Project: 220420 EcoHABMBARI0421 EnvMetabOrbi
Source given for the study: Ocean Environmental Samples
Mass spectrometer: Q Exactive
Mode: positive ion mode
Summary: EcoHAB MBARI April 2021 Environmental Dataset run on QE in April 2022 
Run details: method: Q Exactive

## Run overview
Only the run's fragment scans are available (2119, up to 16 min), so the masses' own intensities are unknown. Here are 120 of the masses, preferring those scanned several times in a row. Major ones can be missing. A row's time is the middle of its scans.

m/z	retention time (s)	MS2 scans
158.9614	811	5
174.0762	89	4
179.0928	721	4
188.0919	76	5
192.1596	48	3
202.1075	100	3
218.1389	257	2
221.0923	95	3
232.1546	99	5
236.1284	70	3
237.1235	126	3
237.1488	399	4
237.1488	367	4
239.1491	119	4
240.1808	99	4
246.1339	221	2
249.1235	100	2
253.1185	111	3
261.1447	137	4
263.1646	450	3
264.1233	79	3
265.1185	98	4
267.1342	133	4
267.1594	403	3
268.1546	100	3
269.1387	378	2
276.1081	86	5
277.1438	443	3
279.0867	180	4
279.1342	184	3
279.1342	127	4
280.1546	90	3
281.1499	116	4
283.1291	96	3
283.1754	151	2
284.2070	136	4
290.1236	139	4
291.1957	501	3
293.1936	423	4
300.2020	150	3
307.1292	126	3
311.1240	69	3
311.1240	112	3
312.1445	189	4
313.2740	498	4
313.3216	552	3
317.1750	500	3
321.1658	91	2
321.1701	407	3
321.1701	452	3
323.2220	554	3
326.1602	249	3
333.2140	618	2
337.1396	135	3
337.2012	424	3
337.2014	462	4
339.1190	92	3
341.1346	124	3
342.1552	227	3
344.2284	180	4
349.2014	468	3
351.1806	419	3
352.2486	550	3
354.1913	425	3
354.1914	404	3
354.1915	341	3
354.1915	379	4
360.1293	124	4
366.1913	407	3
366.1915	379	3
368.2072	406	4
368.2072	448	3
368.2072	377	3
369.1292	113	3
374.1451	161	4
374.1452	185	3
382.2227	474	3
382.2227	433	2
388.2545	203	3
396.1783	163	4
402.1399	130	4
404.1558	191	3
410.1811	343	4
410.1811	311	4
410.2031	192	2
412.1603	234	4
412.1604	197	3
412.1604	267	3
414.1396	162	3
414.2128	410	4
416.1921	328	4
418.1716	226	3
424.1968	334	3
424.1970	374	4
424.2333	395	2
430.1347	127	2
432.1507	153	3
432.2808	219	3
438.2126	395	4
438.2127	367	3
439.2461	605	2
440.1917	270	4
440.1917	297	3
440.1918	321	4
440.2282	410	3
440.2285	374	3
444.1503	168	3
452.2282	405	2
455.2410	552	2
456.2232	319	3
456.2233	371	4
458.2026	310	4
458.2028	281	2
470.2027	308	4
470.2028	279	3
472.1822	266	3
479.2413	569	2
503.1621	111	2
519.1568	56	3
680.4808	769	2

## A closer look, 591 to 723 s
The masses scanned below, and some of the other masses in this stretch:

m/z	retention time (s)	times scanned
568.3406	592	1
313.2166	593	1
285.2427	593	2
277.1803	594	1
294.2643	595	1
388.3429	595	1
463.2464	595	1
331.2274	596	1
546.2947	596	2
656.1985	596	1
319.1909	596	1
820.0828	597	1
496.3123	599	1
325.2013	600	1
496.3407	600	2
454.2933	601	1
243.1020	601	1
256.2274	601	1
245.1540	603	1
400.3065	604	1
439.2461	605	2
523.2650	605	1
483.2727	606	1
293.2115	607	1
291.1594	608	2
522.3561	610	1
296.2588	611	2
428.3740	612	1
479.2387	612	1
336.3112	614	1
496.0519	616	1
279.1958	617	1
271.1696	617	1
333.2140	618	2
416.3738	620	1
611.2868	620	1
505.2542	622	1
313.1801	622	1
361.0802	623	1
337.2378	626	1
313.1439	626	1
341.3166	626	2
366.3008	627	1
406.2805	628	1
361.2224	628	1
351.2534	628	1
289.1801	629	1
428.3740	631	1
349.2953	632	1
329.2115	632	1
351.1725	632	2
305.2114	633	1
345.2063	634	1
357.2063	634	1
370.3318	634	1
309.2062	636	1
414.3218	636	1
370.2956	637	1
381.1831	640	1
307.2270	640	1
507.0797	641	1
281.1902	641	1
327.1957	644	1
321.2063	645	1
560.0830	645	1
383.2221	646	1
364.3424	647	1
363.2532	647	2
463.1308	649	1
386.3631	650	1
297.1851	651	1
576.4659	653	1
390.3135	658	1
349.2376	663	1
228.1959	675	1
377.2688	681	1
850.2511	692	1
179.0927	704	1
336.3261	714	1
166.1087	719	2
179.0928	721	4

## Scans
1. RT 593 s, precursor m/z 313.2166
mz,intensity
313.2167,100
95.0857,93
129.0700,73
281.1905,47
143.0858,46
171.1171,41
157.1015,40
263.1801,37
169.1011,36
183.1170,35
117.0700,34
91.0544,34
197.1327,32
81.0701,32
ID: Ion formula C21H29O2+; adduct and structure open.
Peak formulas, by exact mass: m/z 81.0701 C6H9+; m/z 91.0544 C7H7+; m/z 95.0857 C7H11+; m/z 117.0700 C9H9+; m/z 129.0700 C10H9+; m/z 143.0858 C11H11+; m/z 157.1015 C12H13+; m/z 169.1011 C13H13+; m/z 171.1171 C13H15+; m/z 183.1170 C14H15+; m/z 197.1327 C15H17+; m/z 263.1801 C20H23+; m/z 281.1905 C20H25O+; m/z 313.2167 C21H29O2+ (precursor)

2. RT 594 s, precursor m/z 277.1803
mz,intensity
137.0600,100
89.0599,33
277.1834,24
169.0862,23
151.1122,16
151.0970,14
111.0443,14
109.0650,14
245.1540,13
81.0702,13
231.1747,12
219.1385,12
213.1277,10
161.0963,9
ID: Ion formula C17H25O3+; adduct and structure open. A better scan would help confirm this.
Peak formulas, by exact mass: m/z 81.0702 C6H9+; m/z 109.0650 C7H9O+; m/z 111.0443 C6H7O2+; m/z 137.0600 C8H9O2+; m/z 151.1122 C10H15O+; m/z 161.0963 C11H13O+; m/z 169.0862 C9H13O3+; m/z 213.1277 C15H17O+; m/z 219.1385 C14H19O2+; m/z 231.1747 C16H23O+; m/z 245.1540 C16H21O2+; m/z 277.1834 C17H25O3+ (precursor)

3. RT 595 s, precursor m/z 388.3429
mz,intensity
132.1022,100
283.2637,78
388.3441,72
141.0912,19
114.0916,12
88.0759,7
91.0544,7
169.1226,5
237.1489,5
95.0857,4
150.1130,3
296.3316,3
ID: C22H46NO4+; most likely C22H45NO4 as [M+H]+. No structure assigned. Class: Fatty Acyls.
Chance of each structure for C22H45NO4 [M+H]+: 2-[bis(2-hydroxyethyl)amino]ethyl hexadecanoate, CCCCCCCCCCCCCCCC(=O)OCCN(CCO)CCO 0.43; something else 0.57
Peak formulas, by exact mass: m/z 88.0759 C4H10NO+; m/z 91.0544 C7H7+; m/z 95.0857 C7H11+; m/z 114.0916 C6H12NO+; m/z 132.1022 C6H14NO2+; m/z 141.0912 C8H13O2+; m/z 169.1226 C10H17O2+; m/z 283.2637 C18H35O2+; m/z 388.3441 C22H46NO4+ (precursor)

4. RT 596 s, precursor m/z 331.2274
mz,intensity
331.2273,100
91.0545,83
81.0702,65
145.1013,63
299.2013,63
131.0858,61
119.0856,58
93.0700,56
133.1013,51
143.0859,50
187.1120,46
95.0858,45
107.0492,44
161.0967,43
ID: C21H31O3+; most likely C21H30O3 as [M+H]+. No structure assigned.
Peak formulas, by exact mass: m/z 81.0702 C6H9+; m/z 91.0545 C7H7+; m/z 93.0700 C7H9+; m/z 95.0858 C7H11+; m/z 107.0492 C7H7O+; m/z 119.0856 C9H11+; m/z 131.0858 C10H11+; m/z 133.1013 C10H13+; m/z 143.0859 C11H11+; m/z 145.1013 C11H13+; m/z 161.0967 C11H13O+; m/z 187.1120 C13H15O+; m/z 299.2013 C20H27O2+; m/z 331.2273 C21H31O3+ (precursor)

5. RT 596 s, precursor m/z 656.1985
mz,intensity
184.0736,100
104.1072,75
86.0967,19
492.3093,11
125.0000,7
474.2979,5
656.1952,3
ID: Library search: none. No confident formula. Low-mass fragments fit 104.1072 C5H14NO+, 86.0967 C5H12N+. Commonly read as 104.1072 (choline), though other structures fit.

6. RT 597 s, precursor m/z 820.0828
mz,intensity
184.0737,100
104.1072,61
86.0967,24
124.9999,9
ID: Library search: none. No confident formula. Low-mass fragments fit 104.1072 C5H14NO+, 86.0967 C5H12N+. Commonly read as 104.1072 (choline), though other structures fit.

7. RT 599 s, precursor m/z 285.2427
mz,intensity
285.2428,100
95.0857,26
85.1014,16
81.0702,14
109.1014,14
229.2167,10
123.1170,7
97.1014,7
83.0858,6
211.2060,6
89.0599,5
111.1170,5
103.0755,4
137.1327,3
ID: Ion formula C17H33O3+; adduct and structure open.
Peak formulas, by exact mass: m/z 81.0702 C6H9+; m/z 83.0858 C6H11+; m/z 85.1014 C6H13+; m/z 95.0857 C7H11+; m/z 97.1014 C7H13+; m/z 103.0755 C5H11O2+; m/z 109.1014 C8H13+; m/z 111.1170 C8H15+; m/z 123.1170 C9H15+; m/z 137.1327 C10H17+; m/z 211.2060 C14H27O+; m/z 229.2167 C14H29O2+; m/z 285.2428 C17H33O3+ (precursor)

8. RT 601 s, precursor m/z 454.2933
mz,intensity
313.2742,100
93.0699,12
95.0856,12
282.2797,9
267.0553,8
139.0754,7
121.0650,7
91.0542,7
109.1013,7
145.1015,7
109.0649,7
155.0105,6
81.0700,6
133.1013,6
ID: LPE 16:0, C21H44NO7P, [M+H]+; lysophosphatidylethanolamine by its class-specific fragments.
Peak formulas, by exact mass: m/z 81.0700 C6H9+; m/z 91.0542 C7H7+; m/z 93.0699 C7H9+; m/z 95.0856 C7H11+; m/z 109.0649 C7H9O+; m/z 109.1013 C8H13+; m/z 121.0650 C8H9O+; m/z 133.1013 C10H13+; m/z 139.0754 C8H11O2+; m/z 145.1015 C11H13+; m/z 155.0105 C3H8O5P+; m/z 282.2797 C18H36NO+; m/z 313.2742 C19H37O3+

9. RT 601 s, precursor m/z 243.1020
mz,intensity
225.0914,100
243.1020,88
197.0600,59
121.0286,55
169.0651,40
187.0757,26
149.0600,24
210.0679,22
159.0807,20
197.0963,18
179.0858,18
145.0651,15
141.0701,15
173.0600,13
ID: Ion formula C15H15O3+; adduct and structure open.
Peak formulas, by exact mass: m/z 121.0286 C7H5O2+; m/z 141.0701 C11H9+; m/z 145.0651 C10H9O+; m/z 149.0600 C9H9O2+; m/z 159.0807 C11H11O+; m/z 169.0651 C12H9O+; m/z 173.0600 C11H9O2+; m/z 179.0858 C14H11+; m/z 187.0757 C12H11O2+; m/z 197.0600 C13H9O2+; m/z 197.0963 C14H13O+; m/z 210.0679 C14H10O2+•; m/z 225.0914 C15H13O2+; m/z 243.1020 C15H15O3+ (precursor)

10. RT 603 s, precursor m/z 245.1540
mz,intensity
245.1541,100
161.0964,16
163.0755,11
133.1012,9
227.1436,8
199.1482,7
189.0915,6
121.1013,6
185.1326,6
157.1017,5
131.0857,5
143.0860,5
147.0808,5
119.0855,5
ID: Ion formula C16H21O2+; adduct and structure open. May be an in-source fragment.
Peak formulas, by exact mass: m/z 119.0855 C9H11+; m/z 121.1013 C9H13+; m/z 131.0857 C10H11+; m/z 133.1012 C10H13+; m/z 143.0860 C11H11+; m/z 147.0808 C10H11O+; m/z 157.1017 C12H13+; m/z 161.0964 C11H13O+; m/z 163.0755 C10H11O2+; m/z 185.1326 C14H17+; m/z 189.0915 C12H13O2+; m/z 199.1482 C15H19+; m/z 227.1436 C16H19O+; m/z 245.1541 C16H21O2+ (precursor)

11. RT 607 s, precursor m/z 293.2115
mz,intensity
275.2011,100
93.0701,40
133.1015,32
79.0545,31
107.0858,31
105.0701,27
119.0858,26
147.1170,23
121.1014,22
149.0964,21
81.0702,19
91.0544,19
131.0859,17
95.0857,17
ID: Ion formula C18H29O3+; adduct and structure open.
Peak formulas, by exact mass: m/z 79.0545 C6H7+; m/z 81.0702 C6H9+; m/z 91.0544 C7H7+; m/z 93.0701 C7H9+; m/z 95.0857 C7H11+; m/z 105.0701 C8H9+; m/z 107.0858 C8H11+; m/z 119.0858 C9H11+; m/z 121.1014 C9H13+; m/z 131.0859 C10H11+; m/z 133.1015 C10H13+; m/z 147.1170 C11H15+; m/z 149.0964 C10H13O+; m/z 275.2011 C18H27O2+

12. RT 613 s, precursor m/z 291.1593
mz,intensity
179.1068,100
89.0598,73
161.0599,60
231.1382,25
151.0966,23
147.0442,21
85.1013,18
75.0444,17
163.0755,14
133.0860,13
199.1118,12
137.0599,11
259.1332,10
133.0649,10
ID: C17H23O4+; most likely C17H22O4 as [M+H]+. No structure assigned.
Peak formulas, by exact mass: m/z 75.0444 C3H7O2+; m/z 85.1013 C6H13+; m/z 133.0649 C9H9O+; m/z 137.0599 C8H9O2+; m/z 147.0442 C9H7O2+; m/z 151.0966 C6H15O4+; m/z 161.0599 C10H9O2+; m/z 163.0755 C10H11O2+; m/z 179.1068 C11H15O2+; m/z 199.1118 C14H15O+; m/z 231.1382 C15H19O2+; m/z 259.1332 C16H19O3+

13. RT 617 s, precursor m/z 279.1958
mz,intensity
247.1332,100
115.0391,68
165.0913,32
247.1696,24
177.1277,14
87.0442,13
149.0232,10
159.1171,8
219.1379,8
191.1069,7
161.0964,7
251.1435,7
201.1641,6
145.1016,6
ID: Ion formula C17H27O3+; adduct and structure open.
Peak formulas, by exact mass: m/z 87.0442 C4H7O2+; m/z 115.0391 C5H7O3+; m/z 145.1016 C11H13+; m/z 159.1171 C12H15+; m/z 161.0964 C11H13O+; m/z 165.0913 C10H13O2+; m/z 177.1277 C12H17O+; m/z 191.1069 C12H15O2+; m/z 201.1641 C15H21+; m/z 219.1379 C14H19O2+; m/z 247.1696 C16H23O2+

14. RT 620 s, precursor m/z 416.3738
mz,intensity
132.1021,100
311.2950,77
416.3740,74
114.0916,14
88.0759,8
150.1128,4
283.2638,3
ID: Ion formula C24H50NO4+; adduct and structure open. Class: Fatty Acyls.
Peak formulas, by exact mass: m/z 88.0759 C4H10NO+; m/z 114.0916 C6H12NO+; m/z 132.1021 C6H14NO2+; m/z 311.2950 C20H39O2+; m/z 416.3740 C24H50NO4+ (precursor)

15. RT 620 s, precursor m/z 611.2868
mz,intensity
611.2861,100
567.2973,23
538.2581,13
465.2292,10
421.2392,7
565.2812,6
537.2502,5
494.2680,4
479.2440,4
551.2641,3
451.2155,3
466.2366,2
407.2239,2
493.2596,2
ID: C35H39N4O6+; most likely C35H38N4O6 as [M+H]+. No structure assigned. Class: Tetrapyrroles and derivatives.
Chance of each structure for C35H38N4O6 [M+H]+: CCC1=C(C)C2=NC1=CC1=NC(=C(CC(=O)OC)C3=NC(=CC4=NC(=C2)C(CC)=C4C)C(C)C3CCC(=O)O)C(C(=O)O)=C1C (in silico) 0.06; CCC1c2cc3[nH]c4c(c3C)C(=O)C(C(=O)O)c4c3nc(cc4[nH]c(cc(n2)C1C)c(C(C)=O)c4C)C(C)C3CCC(=O)OC 0.06; something else 0.88
Peak formulas, by exact mass: m/z 407.2239 C27H27N4+; m/z 451.2155 C30H29NO3+•; m/z 465.2292 C29H29N4O2+; m/z 537.2502 C32H33N4O4+; m/z 565.2812 C34H37N4O4+; m/z 567.2973 C34H39N4O4+; m/z 611.2861 C35H39N4O6+ (precursor)

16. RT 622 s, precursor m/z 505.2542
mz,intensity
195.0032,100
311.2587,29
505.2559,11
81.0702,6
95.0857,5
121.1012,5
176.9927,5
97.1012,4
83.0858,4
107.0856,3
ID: C22H43NaO9P+; most likely C22H43O9P as [M+Na]+. No structure assigned.
Peak formulas, by exact mass: m/z 81.0702 C6H9+; m/z 95.0857 C7H11+; m/z 121.1012 C9H13+; m/z 176.9927 C3H7NaO5P+; m/z 195.0032 C3H9NaO6P+; m/z 311.2587 C19H35O3+; m/z 505.2559 C22H43NaO9P+ (precursor)

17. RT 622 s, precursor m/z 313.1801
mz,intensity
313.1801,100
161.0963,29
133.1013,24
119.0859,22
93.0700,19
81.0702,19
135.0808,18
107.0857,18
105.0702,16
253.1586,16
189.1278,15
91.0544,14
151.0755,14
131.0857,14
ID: Ion formula C20H25O3+; adduct and structure open.
Peak formulas, by exact mass: m/z 81.0702 C6H9+; m/z 91.0544 C7H7+; m/z 93.0700 C7H9+; m/z 105.0702 C8H9+; m/z 107.0857 C8H11+; m/z 119.0859 C9H11+; m/z 131.0857 C10H11+; m/z 133.1013 C10H13+; m/z 135.0808 C9H11O+; m/z 151.0755 C9H11O2+; m/z 161.0963 C11H13O+; m/z 189.1278 C13H17O+; m/z 253.1586 C18H21O+; m/z 313.1801 C20H25O3+ (precursor)

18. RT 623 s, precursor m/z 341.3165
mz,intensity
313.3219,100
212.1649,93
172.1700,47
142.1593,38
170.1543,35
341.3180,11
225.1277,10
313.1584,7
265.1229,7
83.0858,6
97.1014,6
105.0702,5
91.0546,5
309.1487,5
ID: C20H41N2O2+; most likely C20H40N2O2 as [M+H]+. No structure assigned.
Peak formulas, by exact mass: m/z 83.0858 C6H11+; m/z 91.0546 C7H7+; m/z 97.1014 C7H13+; m/z 105.0702 C8H9+; m/z 142.1593 C9H20N+; m/z 170.1543 C10H20NO+; m/z 172.1700 C10H22NO+; m/z 212.1649 C12H22NO2+; m/z 313.3219 C19H41N2O+; m/z 341.3180 C20H41N2O2+ (precursor)

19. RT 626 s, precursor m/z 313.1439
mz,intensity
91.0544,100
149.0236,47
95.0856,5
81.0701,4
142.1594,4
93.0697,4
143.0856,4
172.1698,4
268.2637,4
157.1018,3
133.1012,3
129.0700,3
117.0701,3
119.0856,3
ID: Likely Benzyl butyl phthalate, CCCCOC(=O)c1ccccc1C(=O)OCc1ccccc1 or a close isomer (C19H20O4, [M+H]+). Class: Benzene and substituted derivatives.
Peak formulas, by exact mass: m/z 81.0701 C6H9+; m/z 91.0544 C7H7+; m/z 95.0856 C7H11+; m/z 149.0236 C8H5O3+

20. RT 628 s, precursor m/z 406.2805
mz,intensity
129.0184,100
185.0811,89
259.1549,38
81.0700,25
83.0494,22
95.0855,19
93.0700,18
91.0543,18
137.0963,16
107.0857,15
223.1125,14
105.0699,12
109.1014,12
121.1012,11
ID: C20H40NO7+; most likely C20H36O7 as [M+NH4]+. No structure assigned.
Peak formulas, by exact mass: m/z 81.0700 C6H9+; m/z 83.0494 C5H7O+; m/z 91.0543 C7H7+; m/z 93.0700 C7H9+; m/z 95.0855 C7H11+; m/z 105.0699 C8H9+; m/z 107.0857 C8H11+; m/z 109.1014 C8H13+; m/z 121.1012 C9H13+; m/z 129.0184 C5H5O4+; m/z 137.0963 C9H13O+; m/z 185.0811 C9H13O4+; m/z 223.1125 C16H15O+; m/z 259.1549 C13H23O5+

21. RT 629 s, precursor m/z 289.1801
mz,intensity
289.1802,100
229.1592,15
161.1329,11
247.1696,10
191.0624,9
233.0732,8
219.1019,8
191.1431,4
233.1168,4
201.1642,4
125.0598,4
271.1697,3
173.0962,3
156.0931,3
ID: Ion formula C18H25O3+; adduct and structure open.
Peak formulas, by exact mass: m/z 125.0598 C7H9O2+; m/z 156.0931 C12H12+•; m/z 161.1329 C12H17+; m/z 173.0962 C12H13O+; m/z 191.1431 C13H19O+; m/z 201.1642 C15H21+; m/z 219.1019 C13H15O3+; m/z 229.1592 C16H21O+; m/z 233.1168 C14H17O3+; m/z 247.1696 C16H23O2+; m/z 271.1697 C18H23O2+; m/z 289.1802 C18H25O3+ (precursor)

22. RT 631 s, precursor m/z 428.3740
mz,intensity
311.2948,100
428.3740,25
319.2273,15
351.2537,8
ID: Ion formula probably C25H50NO4+.
Peak formulas, by exact mass: m/z 311.2948 C20H39O2+; m/z 428.3740 C25H50NO4+ (precursor)

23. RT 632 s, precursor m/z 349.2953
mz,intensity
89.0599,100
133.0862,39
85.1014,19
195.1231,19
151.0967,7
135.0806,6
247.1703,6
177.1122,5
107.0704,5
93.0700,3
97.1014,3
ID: C19H41O5+; most likely C19H40O5 as [M+H]+. No structure assigned. Class: Organooxygen compounds.
Peak formulas, by exact mass: m/z 85.1014 C6H13+; m/z 107.0704 C4H11O3+; m/z 135.0806 C9H11O+; m/z 151.0967 C6H15O4+; m/z 195.1231 C8H19O5+

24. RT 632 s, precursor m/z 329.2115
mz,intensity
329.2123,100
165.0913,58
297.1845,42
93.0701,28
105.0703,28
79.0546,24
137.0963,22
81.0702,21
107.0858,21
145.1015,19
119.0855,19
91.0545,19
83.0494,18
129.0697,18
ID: Ion formula C21H29O3+; adduct and structure open.
Peak formulas, by exact mass: m/z 79.0546 C6H7+; m/z 81.0702 C6H9+; m/z 83.0494 C5H7O+; m/z 91.0545 C7H7+; m/z 93.0701 C7H9+; m/z 105.0703 C8H9+; m/z 107.0858 C8H11+; m/z 119.0855 C9H11+; m/z 129.0697 C10H9+; m/z 137.0963 C9H13O+; m/z 145.1015 C11H13+; m/z 165.0913 C10H13O2+; m/z 297.1845 C20H25O2+; m/z 329.2123 C21H29O3+ (precursor)

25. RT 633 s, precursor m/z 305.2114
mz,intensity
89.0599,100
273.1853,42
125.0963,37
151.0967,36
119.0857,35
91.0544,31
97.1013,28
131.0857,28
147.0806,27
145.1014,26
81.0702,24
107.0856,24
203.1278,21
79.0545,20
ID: Ion formula C19H29O3+; adduct and structure open.
Peak formulas, by exact mass: m/z 79.0545 C6H7+; m/z 81.0702 C6H9+; m/z 91.0544 C7H7+; m/z 97.1013 C7H13+; m/z 107.0856 C8H11+; m/z 119.0857 C9H11+; m/z 125.0963 C8H13O+; m/z 131.0857 C10H11+; m/z 145.1014 C11H13+; m/z 147.0806 C10H11O+; m/z 273.1853 C18H25O2+

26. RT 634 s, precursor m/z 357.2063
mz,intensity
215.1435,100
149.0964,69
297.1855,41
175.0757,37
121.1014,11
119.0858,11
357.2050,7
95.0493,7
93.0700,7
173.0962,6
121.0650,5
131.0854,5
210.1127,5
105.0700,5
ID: Ion formula C22H29O4+; adduct and structure open. Class: Prenol lipids.
Peak formulas, by exact mass: m/z 93.0700 C7H9+; m/z 95.0493 C6H7O+; m/z 105.0700 C8H9+; m/z 119.0858 C9H11+; m/z 121.0650 C8H9O+; m/z 121.1014 C9H13+; m/z 131.0854 C10H11+; m/z 149.0964 C10H13O+; m/z 173.0962 C12H13O+; m/z 175.0757 C11H11O2+; m/z 215.1435 C15H19O+; m/z 297.1855 C20H25O2+; m/z 357.2050 C22H29O4+ (precursor)

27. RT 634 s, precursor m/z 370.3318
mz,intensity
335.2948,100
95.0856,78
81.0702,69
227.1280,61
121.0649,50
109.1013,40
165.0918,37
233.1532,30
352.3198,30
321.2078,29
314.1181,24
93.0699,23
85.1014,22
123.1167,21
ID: Ion formula C22H44NO3+; adduct and structure open.
Peak formulas, by exact mass: m/z 81.0702 C6H9+; m/z 85.1014 C6H13+; m/z 93.0699 C7H9+; m/z 95.0856 C7H11+; m/z 109.1013 C8H13+; m/z 121.0649 C8H9O+; m/z 123.1167 C9H15+; m/z 165.0918 C10H13O2+; m/z 335.2948 C22H39O2+

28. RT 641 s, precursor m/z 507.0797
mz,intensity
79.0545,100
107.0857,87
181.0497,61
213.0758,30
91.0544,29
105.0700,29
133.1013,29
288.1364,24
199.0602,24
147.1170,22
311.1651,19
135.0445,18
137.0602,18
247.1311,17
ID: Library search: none. No confident formula. Low-mass fragments fit 147.1170 C11H15+, 137.0602 C8H9O2+, 133.1013 C10H13+, 107.0857 C8H11+, 105.0700 C8H9+, 91.0544 C7H7+, 79.0545 C6H7+. Commonly read as 91.0544 (benzyl or tropylium), though other structures fit.

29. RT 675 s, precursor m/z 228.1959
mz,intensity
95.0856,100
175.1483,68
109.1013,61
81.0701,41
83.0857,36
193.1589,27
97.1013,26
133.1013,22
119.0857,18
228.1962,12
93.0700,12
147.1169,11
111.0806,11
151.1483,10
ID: Ion formula C13H26NO2+; adduct and structure open. Class: Fatty Acyls.
Peak formulas, by exact mass: m/z 81.0701 C6H9+; m/z 83.0857 C6H11+; m/z 93.0700 C7H9+; m/z 95.0856 C7H11+; m/z 97.1013 C7H13+; m/z 109.1013 C8H13+; m/z 111.0806 C7H11O+; m/z 119.0857 C9H11+; m/z 133.1013 C10H13+; m/z 147.1169 C11H15+; m/z 151.1483 C11H19+; m/z 175.1483 C13H19+; m/z 193.1589 C13H21O+; m/z 228.1962 C13H26NO2+ (precursor)

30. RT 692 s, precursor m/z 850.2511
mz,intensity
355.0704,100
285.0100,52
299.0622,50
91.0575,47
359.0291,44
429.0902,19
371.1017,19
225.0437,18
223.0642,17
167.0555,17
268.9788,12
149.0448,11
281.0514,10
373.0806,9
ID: Reads as siloxane background ion.

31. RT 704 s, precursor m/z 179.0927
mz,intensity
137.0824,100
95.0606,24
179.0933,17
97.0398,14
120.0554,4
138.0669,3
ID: Ion formula C8H11N4O+; adduct and structure open.
Peak formulas, by exact mass: m/z 95.0606 C5H7N2+; m/z 97.0398 C4H5N2O+; m/z 137.0824 C6H9N4+; m/z 179.0933 C8H11N4O+ (precursor)

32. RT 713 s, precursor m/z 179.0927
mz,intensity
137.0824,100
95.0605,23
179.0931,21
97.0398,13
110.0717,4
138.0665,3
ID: Ion formula C8H11N4O+; adduct and structure open.
Peak formulas, by exact mass: m/z 95.0605 C5H7N2+; m/z 97.0398 C4H5N2O+; m/z 137.0824 C6H9N4+; m/z 179.0931 C8H11N4O+ (precursor)

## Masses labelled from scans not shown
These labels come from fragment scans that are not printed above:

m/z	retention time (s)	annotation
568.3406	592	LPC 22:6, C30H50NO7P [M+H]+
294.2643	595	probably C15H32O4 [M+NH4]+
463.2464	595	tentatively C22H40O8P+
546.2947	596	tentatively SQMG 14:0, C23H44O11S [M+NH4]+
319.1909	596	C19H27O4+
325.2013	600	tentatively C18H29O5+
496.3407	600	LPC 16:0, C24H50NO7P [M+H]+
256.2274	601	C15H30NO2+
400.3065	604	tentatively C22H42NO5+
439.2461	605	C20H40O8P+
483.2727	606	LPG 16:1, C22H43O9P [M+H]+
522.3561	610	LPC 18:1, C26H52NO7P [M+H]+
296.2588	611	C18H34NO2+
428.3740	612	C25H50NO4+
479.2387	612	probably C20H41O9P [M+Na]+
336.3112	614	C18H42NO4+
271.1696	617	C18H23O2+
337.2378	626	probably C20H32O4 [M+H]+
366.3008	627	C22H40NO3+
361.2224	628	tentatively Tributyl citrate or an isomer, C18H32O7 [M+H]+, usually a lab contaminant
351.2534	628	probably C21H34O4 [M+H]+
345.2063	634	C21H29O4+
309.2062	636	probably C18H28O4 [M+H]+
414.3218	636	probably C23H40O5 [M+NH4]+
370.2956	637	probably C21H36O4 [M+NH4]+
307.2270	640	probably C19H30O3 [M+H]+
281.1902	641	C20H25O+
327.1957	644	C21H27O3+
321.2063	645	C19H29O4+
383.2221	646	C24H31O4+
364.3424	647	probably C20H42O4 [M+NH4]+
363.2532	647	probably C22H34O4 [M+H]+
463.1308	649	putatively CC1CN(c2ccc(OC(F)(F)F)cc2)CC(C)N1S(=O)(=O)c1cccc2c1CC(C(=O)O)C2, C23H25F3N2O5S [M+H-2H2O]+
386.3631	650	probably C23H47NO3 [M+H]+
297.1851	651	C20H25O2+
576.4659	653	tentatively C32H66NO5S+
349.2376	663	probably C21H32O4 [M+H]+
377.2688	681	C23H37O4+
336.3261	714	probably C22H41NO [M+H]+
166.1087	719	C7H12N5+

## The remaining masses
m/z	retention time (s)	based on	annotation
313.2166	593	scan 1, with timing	probably [M+H-H2O]+ of the molecule that gives 331.2274 (C21H30O3)
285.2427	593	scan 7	C17H33O3+
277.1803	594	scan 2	probably C17H25O3+
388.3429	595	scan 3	probably C22H45NO4 [M+H]+
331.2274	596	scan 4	probably C21H30O3 [M+H]+
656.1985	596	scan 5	unknown
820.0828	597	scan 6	unknown
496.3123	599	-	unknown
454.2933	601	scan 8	LPE 16:0, C21H44NO7P [M+H]+
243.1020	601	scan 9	C15H15O3+
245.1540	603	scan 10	C16H21O2+
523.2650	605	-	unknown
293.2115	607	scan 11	C18H29O3+
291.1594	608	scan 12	probably C17H22O4 [M+H]+
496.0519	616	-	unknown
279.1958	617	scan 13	C17H27O3+
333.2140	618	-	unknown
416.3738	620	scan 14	C24H50NO4+
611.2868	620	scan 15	probably C35H38N4O6 [M+H]+
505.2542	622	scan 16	probably C22H43O9P [M+Na]+
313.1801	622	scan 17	C20H25O3+
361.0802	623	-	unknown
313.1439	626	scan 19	likely Benzyl butyl phthalate or an isomer, C19H20O4 [M+H]+, usually a lab contaminant
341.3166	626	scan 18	probably C20H40N2O2 [M+H]+
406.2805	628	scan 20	probably C20H36O7 [M+NH4]+
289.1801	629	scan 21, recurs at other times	C18H25O3+ (perhaps background, or a peak's tail)
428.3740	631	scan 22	tentatively C25H50NO4+
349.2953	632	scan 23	probably C19H40O5 [M+H]+
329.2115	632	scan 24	C21H29O3+
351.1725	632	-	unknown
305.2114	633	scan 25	C19H29O3+
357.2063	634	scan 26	C22H29O4+
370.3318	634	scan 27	C22H44NO3+
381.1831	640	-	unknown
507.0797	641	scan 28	unknown
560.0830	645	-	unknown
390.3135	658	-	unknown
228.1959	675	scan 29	C13H26NO2+
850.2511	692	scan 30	probably a siloxane background ion
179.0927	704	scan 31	C8H11N4O+
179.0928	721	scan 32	C8H11N4O+

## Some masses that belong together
- At 596 s, 2 masses probably come from one molecule, C21H30O3: 331.2274 [M+H]+ and 313.2166 [M+H-H2O]+.